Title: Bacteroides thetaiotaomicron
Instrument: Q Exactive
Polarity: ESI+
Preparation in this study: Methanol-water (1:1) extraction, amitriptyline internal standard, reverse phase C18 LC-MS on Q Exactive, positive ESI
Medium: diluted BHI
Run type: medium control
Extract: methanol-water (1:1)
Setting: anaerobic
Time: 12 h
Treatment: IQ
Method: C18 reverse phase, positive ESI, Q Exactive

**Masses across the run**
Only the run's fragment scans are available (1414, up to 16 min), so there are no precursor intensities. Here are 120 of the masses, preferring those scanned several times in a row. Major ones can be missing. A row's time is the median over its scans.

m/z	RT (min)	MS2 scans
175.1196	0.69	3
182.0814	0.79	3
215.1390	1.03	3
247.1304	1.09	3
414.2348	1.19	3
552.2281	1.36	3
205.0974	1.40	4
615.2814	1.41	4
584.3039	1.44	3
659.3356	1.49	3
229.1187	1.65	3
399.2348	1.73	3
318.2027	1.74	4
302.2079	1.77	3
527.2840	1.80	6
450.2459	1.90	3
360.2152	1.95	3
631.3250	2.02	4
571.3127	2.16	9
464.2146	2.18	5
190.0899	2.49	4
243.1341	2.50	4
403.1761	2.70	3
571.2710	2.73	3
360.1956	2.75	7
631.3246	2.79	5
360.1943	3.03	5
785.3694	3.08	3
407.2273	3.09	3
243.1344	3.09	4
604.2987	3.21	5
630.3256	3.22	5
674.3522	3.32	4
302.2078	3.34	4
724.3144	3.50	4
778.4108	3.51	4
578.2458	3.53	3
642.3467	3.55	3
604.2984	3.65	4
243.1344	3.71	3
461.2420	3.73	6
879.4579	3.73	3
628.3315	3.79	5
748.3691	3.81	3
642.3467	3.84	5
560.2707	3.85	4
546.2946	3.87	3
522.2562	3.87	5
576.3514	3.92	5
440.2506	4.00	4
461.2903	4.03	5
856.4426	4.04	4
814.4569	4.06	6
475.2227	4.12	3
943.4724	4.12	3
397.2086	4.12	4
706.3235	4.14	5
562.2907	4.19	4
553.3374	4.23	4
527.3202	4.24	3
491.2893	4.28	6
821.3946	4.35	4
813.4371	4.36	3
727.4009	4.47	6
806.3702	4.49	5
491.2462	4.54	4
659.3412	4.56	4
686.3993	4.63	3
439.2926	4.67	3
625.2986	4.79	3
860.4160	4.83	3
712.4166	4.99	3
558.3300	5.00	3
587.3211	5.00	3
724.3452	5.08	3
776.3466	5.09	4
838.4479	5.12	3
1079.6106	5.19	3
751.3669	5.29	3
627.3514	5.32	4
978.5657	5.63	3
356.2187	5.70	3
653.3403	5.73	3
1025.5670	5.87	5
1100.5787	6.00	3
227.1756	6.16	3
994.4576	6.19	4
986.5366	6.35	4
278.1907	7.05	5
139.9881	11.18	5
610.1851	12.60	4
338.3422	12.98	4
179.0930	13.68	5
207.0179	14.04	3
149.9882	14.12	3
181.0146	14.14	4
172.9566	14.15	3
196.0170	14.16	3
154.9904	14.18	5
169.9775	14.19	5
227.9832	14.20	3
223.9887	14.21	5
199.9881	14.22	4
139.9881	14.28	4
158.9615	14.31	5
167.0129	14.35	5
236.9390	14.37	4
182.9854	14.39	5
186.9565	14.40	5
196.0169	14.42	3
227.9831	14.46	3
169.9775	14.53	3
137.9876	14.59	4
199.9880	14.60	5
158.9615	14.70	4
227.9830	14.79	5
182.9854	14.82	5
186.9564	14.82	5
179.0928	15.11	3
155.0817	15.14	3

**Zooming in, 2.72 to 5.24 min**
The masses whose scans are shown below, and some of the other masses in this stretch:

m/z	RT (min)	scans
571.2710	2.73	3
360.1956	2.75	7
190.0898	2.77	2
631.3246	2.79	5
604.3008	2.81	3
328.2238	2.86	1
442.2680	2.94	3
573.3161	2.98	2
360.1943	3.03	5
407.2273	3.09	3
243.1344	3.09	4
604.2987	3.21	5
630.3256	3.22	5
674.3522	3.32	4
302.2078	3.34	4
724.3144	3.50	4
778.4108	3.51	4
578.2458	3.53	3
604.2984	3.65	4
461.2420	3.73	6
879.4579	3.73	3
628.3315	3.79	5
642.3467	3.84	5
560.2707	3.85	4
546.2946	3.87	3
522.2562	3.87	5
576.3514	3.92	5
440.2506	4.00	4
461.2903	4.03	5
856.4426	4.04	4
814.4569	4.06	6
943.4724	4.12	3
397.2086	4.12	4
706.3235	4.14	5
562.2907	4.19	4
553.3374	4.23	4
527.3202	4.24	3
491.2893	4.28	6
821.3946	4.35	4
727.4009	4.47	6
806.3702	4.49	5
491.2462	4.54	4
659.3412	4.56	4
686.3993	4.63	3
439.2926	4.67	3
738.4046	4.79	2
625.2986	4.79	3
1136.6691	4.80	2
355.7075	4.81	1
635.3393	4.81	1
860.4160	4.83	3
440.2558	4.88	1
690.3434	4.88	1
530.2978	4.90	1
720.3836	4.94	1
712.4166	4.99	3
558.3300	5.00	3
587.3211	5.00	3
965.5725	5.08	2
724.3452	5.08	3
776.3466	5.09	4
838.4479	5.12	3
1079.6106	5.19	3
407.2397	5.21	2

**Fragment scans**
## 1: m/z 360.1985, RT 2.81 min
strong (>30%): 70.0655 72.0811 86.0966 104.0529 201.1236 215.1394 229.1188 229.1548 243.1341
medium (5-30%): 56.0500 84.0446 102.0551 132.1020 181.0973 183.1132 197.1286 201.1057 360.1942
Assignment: Ion C16H30N3O4S+, likely [M+H]+ of C16H29N3O4S; structure open. Estimated probability 0.75.
Peaks:
360.1942 = C16H30N3O4S+ precursor
243.1341 = C11H19N2O4+
229.1548 = C11H21N2O3+
229.1188 = C10H17N2O4+
215.1394 = C10H19N2O3+
201.1236 = C9H17N2O3+
201.1057 = C9H17N2OS+
197.1286 = C10H17N2O2+
183.1132 = C9H15N2O2+
181.0973 = C9H13N2O2+
132.1020 = C6H14NO2+
104.0529 = C4H10NS+
102.0551 = C4H8NO2+
86.0966 = C5H12N+
84.0446 = C4H6NO+
72.0811 = C4H10N+
70.0655 = C4H8N+
56.0500 = C3H6N+

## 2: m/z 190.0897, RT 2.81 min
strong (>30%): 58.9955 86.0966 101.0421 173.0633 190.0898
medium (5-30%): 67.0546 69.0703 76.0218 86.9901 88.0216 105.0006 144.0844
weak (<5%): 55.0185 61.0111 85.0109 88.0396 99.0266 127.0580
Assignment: Tentatively 2-(2-methylpropyl)-1,3-thiazolidine-4-carboxylic acid, CC(C)CC1NC(C(=O)O)CS1 (C8H15NO2S, [M+H]+). Estimated probability 0.67.
Peaks:
190.0898 = C8H16NO2S+ precursor
173.0633 = C8H13O2S+
144.0844 = C7H14NS+
127.0580 = C7H11S+
105.0006 = C3H5O2S+
101.0421 = C5H9S+
88.0216 = C3H6NS+
86.9901 = C3H3OS+
86.0966 = C5H12N+
76.0218 = C2H6NS+
69.0703 = C5H9+
67.0546 = C5H7+
58.9955 = C2H3S+
Ranked candidates for C8H15NO2S [M+H]+:
2-(2-methylpropyl)-1,3-thiazolidine-4-carboxylic acid, CC(C)CC1NC(C(=O)O)CS1 (67%)
2-butan-2-yl-1,3-thiazolidine-4-carboxylic acid, CCC(C)C1NC(C(=O)O)CS1 (5%)
other (28%)

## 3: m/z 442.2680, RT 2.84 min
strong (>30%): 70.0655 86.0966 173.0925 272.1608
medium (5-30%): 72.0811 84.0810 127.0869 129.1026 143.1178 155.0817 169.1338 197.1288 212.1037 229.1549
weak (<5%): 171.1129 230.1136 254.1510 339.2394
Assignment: [M+H]+ of C20H35N5O6; a weak lead is CCC(C)C(N)C(=O)N1CCCC1C(=O)NCC(=O)NC(C(=O)NCC(=O)O)C(C)C or something close to it. Estimated probability 0.51.
Peaks:
272.1608 = C12H22N3O4+
254.1510 = C12H20N3O3+
230.1136 = C9H16N3O4+
229.1549 = C11H21N2O3+
212.1037 = C9H14N3O3+
197.1288 = C10H17N2O2+
173.0925 = C7H13N2O3+
171.1129 = C8H15N2O2+
169.1338 = C9H17N2O+
155.0817 = C7H11N2O2+
143.1178 = C7H15N2O+
129.1026 = C6H13N2O+
127.0869 = C6H11N2O+
86.0966 = C5H12N+
84.0810 = C5H10N+
72.0811 = C4H10N+
70.0655 = C4H8N+

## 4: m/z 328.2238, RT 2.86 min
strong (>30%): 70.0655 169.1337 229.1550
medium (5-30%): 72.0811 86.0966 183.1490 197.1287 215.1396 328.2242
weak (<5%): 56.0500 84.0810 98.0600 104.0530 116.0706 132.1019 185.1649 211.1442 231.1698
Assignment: [M+H]+ of C16H29N3O4; a weak lead is Diprotin B, CC(C)CC(NC(=O)C1CCCN1C(=O)C(N)C(C)C)C(=O)O or something close to it. Estimated probability 0.52. Class: Carboxylic acids and derivatives.
Peaks:
328.2242 = C16H30N3O4+ precursor
229.1550 = C11H21N2O3+
215.1396 = C10H19N2O3+
197.1287 = C10H17N2O2+
183.1490 = C10H19N2O+
169.1337 = C9H17N2O+
116.0706 = C5H10NO2+
86.0966 = C5H12N+
72.0811 = C4H10N+
70.0655 = C4H8N+
Ranked candidates for C16H29N3O4 [M+H]+:
Diprotin B, CC(C)CC(NC(=O)C1CCCN1C(=O)C(N)C(C)C)C(=O)O (30%)
CCC(C)C(NC(=O)C1CCCN1C(=O)C(N)C(C)C)C(=O)O (11%)
other (59%)

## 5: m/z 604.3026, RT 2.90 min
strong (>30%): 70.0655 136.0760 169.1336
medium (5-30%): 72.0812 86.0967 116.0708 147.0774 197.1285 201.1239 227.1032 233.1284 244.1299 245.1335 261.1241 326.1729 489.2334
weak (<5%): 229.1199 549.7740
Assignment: By mass alone: 169.1336 C9H17N2O+, 136.0760 C8H10NO+, 116.0708 C5H10NO2+, 86.0967 C5H12N+, 72.0812 C4H10N+, 70.0655 C4H8N+.

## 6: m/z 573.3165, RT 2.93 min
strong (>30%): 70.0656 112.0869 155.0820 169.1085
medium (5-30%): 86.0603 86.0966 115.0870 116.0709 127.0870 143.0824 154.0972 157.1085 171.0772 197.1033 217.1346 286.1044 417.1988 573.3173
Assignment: [M+H]+ of C27H40N8O6; a weak lead is NC(N)=NCCCC(N)C(=O)NCC(=O)N1CCCC1C(=O)NC(Cc1ccccc1)C(=O)N1CCCC1C(=O)O or something close to it. Estimated probability 0.52.
Peaks:
573.3173 = C27H41N8O6+ precursor
417.1988 = C18H25N8O4+
217.1346 = C13H17N2O+
197.1033 = C8H13N4O2+
171.0772 = C7H11N2O3+
169.1085 = C7H13N4O+
157.1085 = C6H13N4O+
155.0820 = C7H11N2O2+
154.0972 = C7H12N3O+
143.0824 = C6H11N2O2+
127.0870 = C6H11N2O+
116.0709 = C5H10NO2+
115.0870 = C5H11N2O+
112.0869 = C5H10N3+
86.0966 = C5H12N+
86.0603 = C4H8NO+
70.0656 = C4H8N+
Ranked candidates for C27H40N8O6 [M+H]+:
NC(N)=NCCCC(N)C(=O)NCC(=O)N1CCCC1C(=O)NC(Cc1ccccc1)C(=O)N1CCCC1C(=O)O (42%)
other (58%)

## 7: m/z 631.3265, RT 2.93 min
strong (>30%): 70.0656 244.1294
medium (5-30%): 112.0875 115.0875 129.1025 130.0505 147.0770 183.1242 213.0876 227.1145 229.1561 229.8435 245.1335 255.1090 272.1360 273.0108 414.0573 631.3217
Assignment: Ion C26H47N8O8S+, likely [M+H]+ of C26H46N8O8S; structure open. A better scan would help confirm this. Estimated probability 0.84.
Peaks:
631.3217 = C26H47N8O8S+ precursor
273.0108 = C7H5N4O8+
272.1360 = C10H18N5O4+
255.1090 = C10H15N4O4+
245.1335 = C19H17+
244.1294 = C10H18N3O4+
227.1145 = C9H15N4O3+
183.1242 = C8H15N4O+
147.0770 = C5H11N2O3+
130.0505 = C5H8NO3+
129.1025 = C6H13N2O+
115.0875 = C5H11N2O+
112.0875 = C5H10N3+
70.0656 = C4H8N+

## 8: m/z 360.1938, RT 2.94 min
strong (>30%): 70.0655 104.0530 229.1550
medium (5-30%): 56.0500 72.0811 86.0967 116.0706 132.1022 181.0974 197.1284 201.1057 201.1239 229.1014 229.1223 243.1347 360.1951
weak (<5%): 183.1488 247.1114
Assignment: Ion C16H30N3O4S+, likely [M+H]+ of C16H29N3O4S; structure open. Estimated probability 0.88.
Peaks:
360.1951 = C16H30N3O4S+ precursor
243.1347 = C11H19N2O4+
229.1550 = C11H21N2O3+
229.1223 = C15H17O2+
229.1014 = C10H17N2O2S+
201.1239 = C9H17N2O3+
201.1057 = C9H17N2OS+
197.1284 = C10H17N2O2+
183.1488 = C10H19N2O+
181.0974 = C9H13N2O2+
132.1022 = C6H14NO2+
116.0706 = C5H10NO2+
104.0530 = C4H10NS+
86.0967 = C5H12N+
72.0811 = C4H10N+
70.0655 = C4H8N+
56.0500 = C3H6N+
Ranked candidates for C16H29N3O4S [M+H]+:
Met-Pro-Leu, CSCCC(N)C(=O)N1CCCC1C(=O)NC(CC(C)C)C(=O)O (20%)
Met-Pro-Ile, CCC(C)C(NC(=O)C1CCCN1C(=O)C(N)CCSC)C(=O)O (17%)
other (63%)

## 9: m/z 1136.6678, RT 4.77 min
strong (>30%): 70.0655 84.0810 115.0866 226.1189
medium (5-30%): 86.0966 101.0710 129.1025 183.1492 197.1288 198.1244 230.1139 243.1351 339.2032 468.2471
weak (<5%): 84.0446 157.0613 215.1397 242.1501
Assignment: By mass alone: 129.1025 C6H13N2O+, 115.0866 C5H11N2O+, 101.0710 C4H9N2O+, 86.0966 C5H12N+, 84.0810 C5H10N+, 70.0655 C4H8N+.

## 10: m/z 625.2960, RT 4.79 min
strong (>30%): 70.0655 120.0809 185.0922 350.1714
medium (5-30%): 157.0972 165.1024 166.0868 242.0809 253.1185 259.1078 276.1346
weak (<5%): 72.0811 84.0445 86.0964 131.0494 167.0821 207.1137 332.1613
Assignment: [M+H]+ of C31H40N6O8; a weak lead is NC(=O)CCC(NC(=O)C(N)Cc1ccccc1)C(=O)N1CCCC1C(=O)NC(CO)C(=O)NC(Cc1ccccc1)C(=O)O or something close to it. Estimated probability 0.62. Class: Carboxylic acids and derivatives.
Peaks:
350.1714 = C17H24N3O5+
276.1346 = C14H18N3O3+
259.1078 = C14H15N2O3+
253.1185 = C12H17N2O4+
242.0809 = C14H12NO3+
185.0922 = C8H13N2O3+
166.0868 = C9H12NO2+
165.1024 = C9H13N2O+
157.0972 = C7H13N2O2+
120.0809 = C8H10N+
86.0964 = C5H12N+
70.0655 = C4H8N+

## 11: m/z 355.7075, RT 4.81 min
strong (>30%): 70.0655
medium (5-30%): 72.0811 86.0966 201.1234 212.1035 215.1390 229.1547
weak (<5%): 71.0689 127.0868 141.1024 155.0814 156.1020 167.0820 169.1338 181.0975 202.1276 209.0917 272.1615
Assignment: By mass alone: 86.0966 C5H12N+, 72.0811 C4H10N+, 70.0655 C4H8N+.

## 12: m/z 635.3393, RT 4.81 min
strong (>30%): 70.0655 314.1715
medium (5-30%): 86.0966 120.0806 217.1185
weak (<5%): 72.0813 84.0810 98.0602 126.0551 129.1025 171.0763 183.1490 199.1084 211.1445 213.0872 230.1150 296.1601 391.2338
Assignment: Ion C30H47N6O9+, likely [M+H]+ of C30H46N6O9; structure open. Estimated probability 0.78.
Peaks:
314.1715 = C14H24N3O5+
296.1601 = C14H22N3O4+
217.1185 = C9H17N2O4+
213.0872 = C9H13N2O4+
171.0763 = C7H11N2O3+
126.0551 = C6H8NO2+
120.0806 = C8H10N+
98.0602 = C5H8NO+
86.0966 = C5H12N+
70.0655 = C4H8N+
Ranked candidates for C30H46N6O9 [M+H]+:
CC(C)CC(NC(=O)C1CCCN1C(=O)C1CCC(=O)N1)C(=O)N1CCCC1C(=O)N1CCCC1C(=O)NC(C(=O)O)C(C)O (in silico) (12%)
other (88%)

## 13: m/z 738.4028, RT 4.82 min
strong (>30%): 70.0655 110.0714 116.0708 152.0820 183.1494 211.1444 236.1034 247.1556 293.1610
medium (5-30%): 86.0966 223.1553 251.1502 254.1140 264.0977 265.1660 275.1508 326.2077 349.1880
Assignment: Ion C34H56N7O11+, likely [M+H]+ of C34H55N7O11; structure open. Estimated probability 0.76.
Peaks:
349.1880 = C17H25N4O4+
326.2077 = C16H28N3O4+
275.1508 = C14H19N4O2+
265.1660 = C13H21N4O2+
264.0977 = C12H14N3O4+
254.1140 = C11H16N3O4+
247.1556 = C13H19N4O+
236.1034 = C11H14N3O3+
223.1553 = C11H19N4O+
211.1444 = C11H19N2O2+
183.1494 = C10H19N2O+
152.0820 = C7H10N3O+
116.0708 = C5H10NO2+
110.0714 = C5H8N3+
86.0966 = C5H12N+
70.0655 = C4H8N+
Ranked candidates for C34H55N7O11 [M+H]+:
CC(C)CC(NC(=O)C1CCCN1C(=O)C(CC(C)C)NC(=O)C(Cc1cnc[nH]1)NCC(=O)C(O)C(O)C(O)CO)C(=O)N1CCCC1C(=O)O (in silico) (13%)
other (87%)

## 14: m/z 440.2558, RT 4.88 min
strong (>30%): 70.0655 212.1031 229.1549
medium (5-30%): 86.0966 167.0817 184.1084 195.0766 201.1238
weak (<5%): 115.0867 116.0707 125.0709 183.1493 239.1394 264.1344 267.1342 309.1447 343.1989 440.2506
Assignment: By mass alone: 167.0817 C8H11N2O2+, 86.0966 C5H12N+, 70.0655 C4H8N+. Tentative formulas, best first: C25H34N3O4+, score 0.31.

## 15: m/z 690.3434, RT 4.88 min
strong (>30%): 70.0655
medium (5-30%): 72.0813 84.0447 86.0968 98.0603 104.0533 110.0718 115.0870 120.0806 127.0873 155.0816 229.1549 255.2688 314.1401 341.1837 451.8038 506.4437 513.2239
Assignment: Ion C30H49N7NaO10+, likely [M+Na]+ of C30H49N7O10; structure open. This ion alone may not settle the call. Estimated probability 0.88.
Peaks:
513.2239 = C27H33N2O8+
255.2688 = C17H35O+
229.1549 = C11H21N2O3+
155.0816 = C7H11N2O2+
127.0873 = C6H11N2O+
120.0806 = C8H10N+
115.0870 = C5H11N2O+
110.0718 = C5H8N3+
98.0603 = C5H8NO+
86.0968 = C5H12N+
84.0447 = C4H6NO+
72.0813 = C4H10N+
70.0655 = C4H8N+

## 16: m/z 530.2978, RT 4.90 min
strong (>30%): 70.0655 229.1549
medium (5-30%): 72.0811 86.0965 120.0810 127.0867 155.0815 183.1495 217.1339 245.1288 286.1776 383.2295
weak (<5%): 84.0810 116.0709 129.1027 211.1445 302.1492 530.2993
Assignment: [M+H]+ of C27H39N5O6; a weak lead is CCC(C)C(NC(=O)C1CCCN1C(=O)CNC(=O)C1CCCN1C(=O)C(N)Cc1ccccc1)C(=O)O or something close to it. Estimated probability 0.53. Class: Polypeptides.
Peaks:
530.2993 = C27H40N5O6+ precursor
383.2295 = C18H31N4O5+
245.1288 = C14H17N2O2+
229.1549 = C11H21N2O3+
217.1339 = C13H17N2O+
183.1495 = C10H19N2O+
155.0815 = C7H11N2O2+
127.0867 = C6H11N2O+
120.0810 = C8H10N+
86.0965 = C5H12N+
72.0811 = C4H10N+
70.0655 = C4H8N+
Ranked candidates for C27H39N5O6 [M+H]+:
CCC(C)C(NC(=O)C1CCCN1C(=O)CNC(=O)C1CCCN1C(=O)C(N)Cc1ccccc1)C(=O)O (40%)
CC(C)CC(NC(=O)C1CCCN1C(=O)CNC(=O)C1CCCN1C(=O)C(N)Cc1ccccc1)C(=O)O (in silico) (4%)
other (56%)

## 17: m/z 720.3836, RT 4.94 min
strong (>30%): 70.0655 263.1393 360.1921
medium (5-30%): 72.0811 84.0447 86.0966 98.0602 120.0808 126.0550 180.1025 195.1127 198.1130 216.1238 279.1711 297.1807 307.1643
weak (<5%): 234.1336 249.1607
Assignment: By mass alone: 126.0550 C6H8NO2+, 120.0808 C8H10N+, 98.0602 C5H8NO+, 86.0966 C5H12N+, 84.0447 C4H6NO+, 72.0811 C4H10N+, 70.0655 C4H8N+.

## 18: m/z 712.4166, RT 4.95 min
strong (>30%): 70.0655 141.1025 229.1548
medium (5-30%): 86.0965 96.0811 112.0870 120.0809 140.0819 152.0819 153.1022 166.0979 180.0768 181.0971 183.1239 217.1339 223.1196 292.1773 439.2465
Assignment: By mass alone: 166.0979 C8H12N3O+, 153.1022 C8H13N2O+, 152.0819 C7H10N3O+, 141.1025 C7H13N2O+, 140.0819 C6H10N3O+, 120.0809 C8H10N+, 112.0870 C5H10N3+, 96.0811 C6H10N+, 86.0965 C5H12N+, 70.0655 C4H8N+.

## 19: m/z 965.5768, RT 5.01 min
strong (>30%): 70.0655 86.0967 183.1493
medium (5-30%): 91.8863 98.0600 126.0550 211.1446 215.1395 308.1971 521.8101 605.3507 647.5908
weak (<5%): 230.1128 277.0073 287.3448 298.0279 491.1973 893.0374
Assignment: By mass alone: 126.0550 C6H8NO2+, 98.0600 C5H8NO+, 86.0967 C5H12N+, 70.0655 C4H8N+.

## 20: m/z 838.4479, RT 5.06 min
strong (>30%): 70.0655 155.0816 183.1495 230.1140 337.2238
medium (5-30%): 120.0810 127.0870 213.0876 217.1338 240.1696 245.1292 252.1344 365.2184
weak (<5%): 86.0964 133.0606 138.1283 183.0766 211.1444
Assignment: [M+H]+ of C41H59N9O10; a weak lead is CCC(C)C(NC(=O)C1CCCN1C(=O)CNC(=O)C1CCCN1C(=O)C(Cc1ccccc1)NC(=O)C1CCCN1)C(=O)N1CCCC1C(=O)NC(CC(N)=O)C(=O)O or something close to it. Estimated probability 0.51. Class: Peptidomimetics.
Peaks:
252.1344 = C12H18N3O3+
245.1292 = C14H17N2O2+
230.1140 = C9H16N3O4+
217.1338 = C13H17N2O+
213.0876 = C9H13N2O4+
183.1495 = C10H19N2O+
155.0816 = C7H11N2O2+
127.0870 = C6H11N2O+
120.0810 = C8H10N+
70.0655 = C4H8N+
Ranked candidates for C41H59N9O10 [M+H]+:
CCC(C)C(NC(=O)C1CCCN1C(=O)CNC(=O)C1CCCN1C(=O)C(Cc1ccccc1)NC(=O)C1CCCN1)C(=O)N1CCCC1C(=O)NC(CC(N)=O)C(=O)O (42%)
CC(C)CC(NC(=O)C1CCCN1C(=O)CNC(=O)C1CCCN1C(=O)C(Cc1ccccc1)NC(=O)C1CCCN1)C(=O)N1CCCC1C(=O)NC(CC(N)=O)C(=O)O (in silico) (3%)
other (55%)

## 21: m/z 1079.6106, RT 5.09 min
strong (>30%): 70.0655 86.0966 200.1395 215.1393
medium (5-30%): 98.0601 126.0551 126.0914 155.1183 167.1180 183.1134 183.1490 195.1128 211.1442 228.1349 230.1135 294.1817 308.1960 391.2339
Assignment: [M+H]+ of C49H82N12O15; a weak lead is CCC(C)C(NC(=O)C(N)CC(N)=O)C(=O)N1CCCC1C(=O)N1CCCC1C(=O)NC(CC(C)C)C(=O)NC(C(=O)NC(CCC(N)=O)C(=O)NC(C(=O)N1CCCC1C(=O)NC(C(=O)O)C(C)C)C(C)O)C(C)O or something close to it. Estimated probability 0.52.
Peaks:
294.1817 = C15H24N3O3+
230.1135 = C9H16N3O4+
228.1349 = C10H18N3O3+
215.1393 = C10H19N2O3+
211.1442 = C11H19N2O2+
200.1395 = C9H18N3O2+
195.1128 = C10H15N2O2+
183.1490 = C10H19N2O+
183.1134 = C9H15N2O2+
167.1180 = C9H15N2O+
155.1183 = C8H15N2O+
126.0914 = C7H12NO+
126.0551 = C6H8NO2+
98.0601 = C5H8NO+
86.0966 = C5H12N+
70.0655 = C4H8N+
Ranked candidates for C49H82N12O15 [M+H]+:
CCC(C)C(NC(=O)C(N)CC(N)=O)C(=O)N1CCCC1C(=O)N1CCCC1C(=O)NC(CC(C)C)C(=O)NC(C(=O)NC(CCC(N)=O)C(=O)NC(C(=O)N1CCCC1C(=O)NC(C(=O)O)C(C)C)C(C)O)C(C)O (25%)
other (75%)

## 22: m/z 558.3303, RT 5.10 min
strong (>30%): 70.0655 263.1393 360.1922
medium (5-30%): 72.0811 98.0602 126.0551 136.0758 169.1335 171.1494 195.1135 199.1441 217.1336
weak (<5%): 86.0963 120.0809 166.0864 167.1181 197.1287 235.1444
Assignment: Likely CC(C)C(N)C(=O)NC(C(=O)N1CCCC1C(=O)N1CCCC1C(=O)NC(Cc1ccccc1)C(=O)O)C(C)C or a close isomer (C29H43N5O6, [M+H]+). Estimated probability 0.76. Class: Polypeptides.
Peaks:
360.1922 = C19H26N3O4+
263.1393 = C14H19N2O3+
235.1444 = C13H19N2O2+
217.1336 = C13H17N2O+
199.1441 = C10H19N2O2+
195.1135 = C10H15N2O2+
171.1494 = C9H19N2O+
169.1335 = C9H17N2O+
136.0758 = C8H10NO+
126.0551 = C6H8NO2+
98.0602 = C5H8NO+
72.0811 = C4H10N+
70.0655 = C4H8N+

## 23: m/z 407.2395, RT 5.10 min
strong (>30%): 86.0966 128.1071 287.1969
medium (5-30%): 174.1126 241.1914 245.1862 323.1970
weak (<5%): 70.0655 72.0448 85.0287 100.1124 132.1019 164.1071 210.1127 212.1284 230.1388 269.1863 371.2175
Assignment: Losses from the precursor: C6H10O5 to 245.1862. Tentative formulas, best first: C18H35N2O8+, score 0.68. If C18H35N2O8+: fragments: 323.1970 C17H27N2O4+, 287.1969 C14H27N2O4+, 245.1862 C12H25N2O3+, 241.1914 C13H25N2O2+, 230.1388 C11H20NO4+, 174.1126 C8H16NO3+, 164.1071 C10H14NO+, 128.1071 C7H14NO+, 86.0966 C5H12N+.

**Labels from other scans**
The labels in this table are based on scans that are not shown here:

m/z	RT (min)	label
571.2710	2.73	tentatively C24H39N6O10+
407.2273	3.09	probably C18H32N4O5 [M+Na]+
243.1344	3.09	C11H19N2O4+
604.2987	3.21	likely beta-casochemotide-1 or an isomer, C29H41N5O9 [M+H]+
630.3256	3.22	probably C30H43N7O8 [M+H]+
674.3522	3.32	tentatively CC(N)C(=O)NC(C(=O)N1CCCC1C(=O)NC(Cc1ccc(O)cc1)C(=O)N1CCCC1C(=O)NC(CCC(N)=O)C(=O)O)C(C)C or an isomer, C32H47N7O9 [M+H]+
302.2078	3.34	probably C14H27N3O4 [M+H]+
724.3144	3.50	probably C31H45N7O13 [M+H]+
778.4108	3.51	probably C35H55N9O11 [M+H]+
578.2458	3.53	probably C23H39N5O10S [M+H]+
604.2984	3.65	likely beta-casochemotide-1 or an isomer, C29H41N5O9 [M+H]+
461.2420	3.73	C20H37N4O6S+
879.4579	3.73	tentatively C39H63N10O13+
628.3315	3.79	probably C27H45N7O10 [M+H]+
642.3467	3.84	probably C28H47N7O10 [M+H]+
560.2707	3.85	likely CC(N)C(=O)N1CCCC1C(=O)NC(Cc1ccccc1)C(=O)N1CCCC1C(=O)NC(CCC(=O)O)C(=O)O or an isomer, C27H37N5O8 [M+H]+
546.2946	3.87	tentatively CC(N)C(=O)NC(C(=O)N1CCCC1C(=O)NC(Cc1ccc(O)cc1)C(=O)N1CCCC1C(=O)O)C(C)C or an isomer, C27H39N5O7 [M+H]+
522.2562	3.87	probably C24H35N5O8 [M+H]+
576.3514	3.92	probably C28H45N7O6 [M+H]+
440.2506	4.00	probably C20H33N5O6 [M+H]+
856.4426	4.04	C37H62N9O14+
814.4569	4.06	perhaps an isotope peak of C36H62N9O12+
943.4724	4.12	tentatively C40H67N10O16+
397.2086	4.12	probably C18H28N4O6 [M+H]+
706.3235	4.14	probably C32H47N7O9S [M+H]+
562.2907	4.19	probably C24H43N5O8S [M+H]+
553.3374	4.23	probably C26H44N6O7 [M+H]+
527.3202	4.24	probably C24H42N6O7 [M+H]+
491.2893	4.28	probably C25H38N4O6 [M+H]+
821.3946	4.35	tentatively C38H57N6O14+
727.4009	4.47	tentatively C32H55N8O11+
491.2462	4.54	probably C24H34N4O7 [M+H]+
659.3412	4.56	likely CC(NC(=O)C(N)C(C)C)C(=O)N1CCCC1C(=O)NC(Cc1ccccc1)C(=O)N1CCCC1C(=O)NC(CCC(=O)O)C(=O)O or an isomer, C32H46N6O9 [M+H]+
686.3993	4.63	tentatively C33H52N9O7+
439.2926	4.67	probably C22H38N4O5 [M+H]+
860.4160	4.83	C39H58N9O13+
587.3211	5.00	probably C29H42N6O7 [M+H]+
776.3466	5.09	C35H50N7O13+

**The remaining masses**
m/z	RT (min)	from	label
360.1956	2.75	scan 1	probably C16H29N3O4S [M+H]+
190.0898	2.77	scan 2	tentatively 2-(2-methylpropyl)-1,3-thiazolidine-4-carboxylic acid, C8H15NO2S [M+H]+
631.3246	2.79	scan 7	probably C26H46N8O8S [M+H]+
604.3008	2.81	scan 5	not assigned
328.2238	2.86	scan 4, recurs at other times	tentatively Diprotin B or an isomer, C16H29N3O4 [M+H]+ (perhaps background, or a peak's tail)
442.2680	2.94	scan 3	tentatively CCC(C)C(N)C(=O)N1CCCC1C(=O)NCC(=O)NC(C(=O)NCC(=O)O)C(C)C or an isomer, C20H35N5O6 [M+H]+
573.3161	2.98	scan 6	tentatively NC(N)=NCCCC(N)C(=O)NCC(=O)N1CCCC1C(=O)NC(Cc1ccccc1)C(=O)N1CCCC1C(=O)O or an isomer, C27H40N8O6 [M+H]+
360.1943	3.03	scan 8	probably C16H29N3O4S [M+H]+
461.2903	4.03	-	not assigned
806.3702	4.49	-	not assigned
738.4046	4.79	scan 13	probably C34H55N7O11 [M+H]+
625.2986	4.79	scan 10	tentatively NC(=O)CCC(NC(=O)C(N)Cc1ccccc1)C(=O)N1CCCC1C(=O)NC(CO)C(=O)NC(Cc1ccccc1)C(=O)O or an isomer, C31H40N6O8 [M+H]+
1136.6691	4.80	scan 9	not assigned
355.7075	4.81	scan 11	not assigned
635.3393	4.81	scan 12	probably C30H46N6O9 [M+H]+
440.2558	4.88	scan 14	not assigned
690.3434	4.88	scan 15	probably C30H49N7O10 [M+Na]+
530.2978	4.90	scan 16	tentatively CCC(C)C(NC(=O)C1CCCN1C(=O)CNC(=O)C1CCCN1C(=O)C(N)Cc1ccccc1)C(=O)O or an isomer, C27H39N5O6 [M+H]+
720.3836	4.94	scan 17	not assigned
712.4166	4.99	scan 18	not assigned
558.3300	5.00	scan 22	likely CC(C)C(N)C(=O)NC(C(=O)N1CCCC1C(=O)N1CCCC1C(=O)NC(Cc1ccccc1)C(=O)O)C(C)C or an isomer, C29H43N5O6 [M+H]+
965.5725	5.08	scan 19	not assigned
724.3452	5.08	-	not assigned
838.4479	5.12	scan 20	tentatively CCC(C)C(NC(=O)C1CCCN1C(=O)CNC(=O)C1CCCN1C(=O)C(Cc1ccccc1)NC(=O)C1CCCN1)C(=O)N1CCCC1C(=O)NC(CC(N)=O)C(=O)O or an isomer, C41H59N9O10 [M+H]+
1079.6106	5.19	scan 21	tentatively CCC(C)C(NC(=O)C(N)CC(N)=O)C(=O)N1CCCC1C(=O)N1CCCC1C(=O)NC(CC(C)C)C(=O)NC(C(=O)NC(CCC(N)=O)C(=O)NC(C(=O)N1CCCC1C(=O)NC(C(=O)O)C(C)C)C(C)O)C(C)O or an isomer, C49H82N12O15 [M+H]+
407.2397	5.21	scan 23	not assigned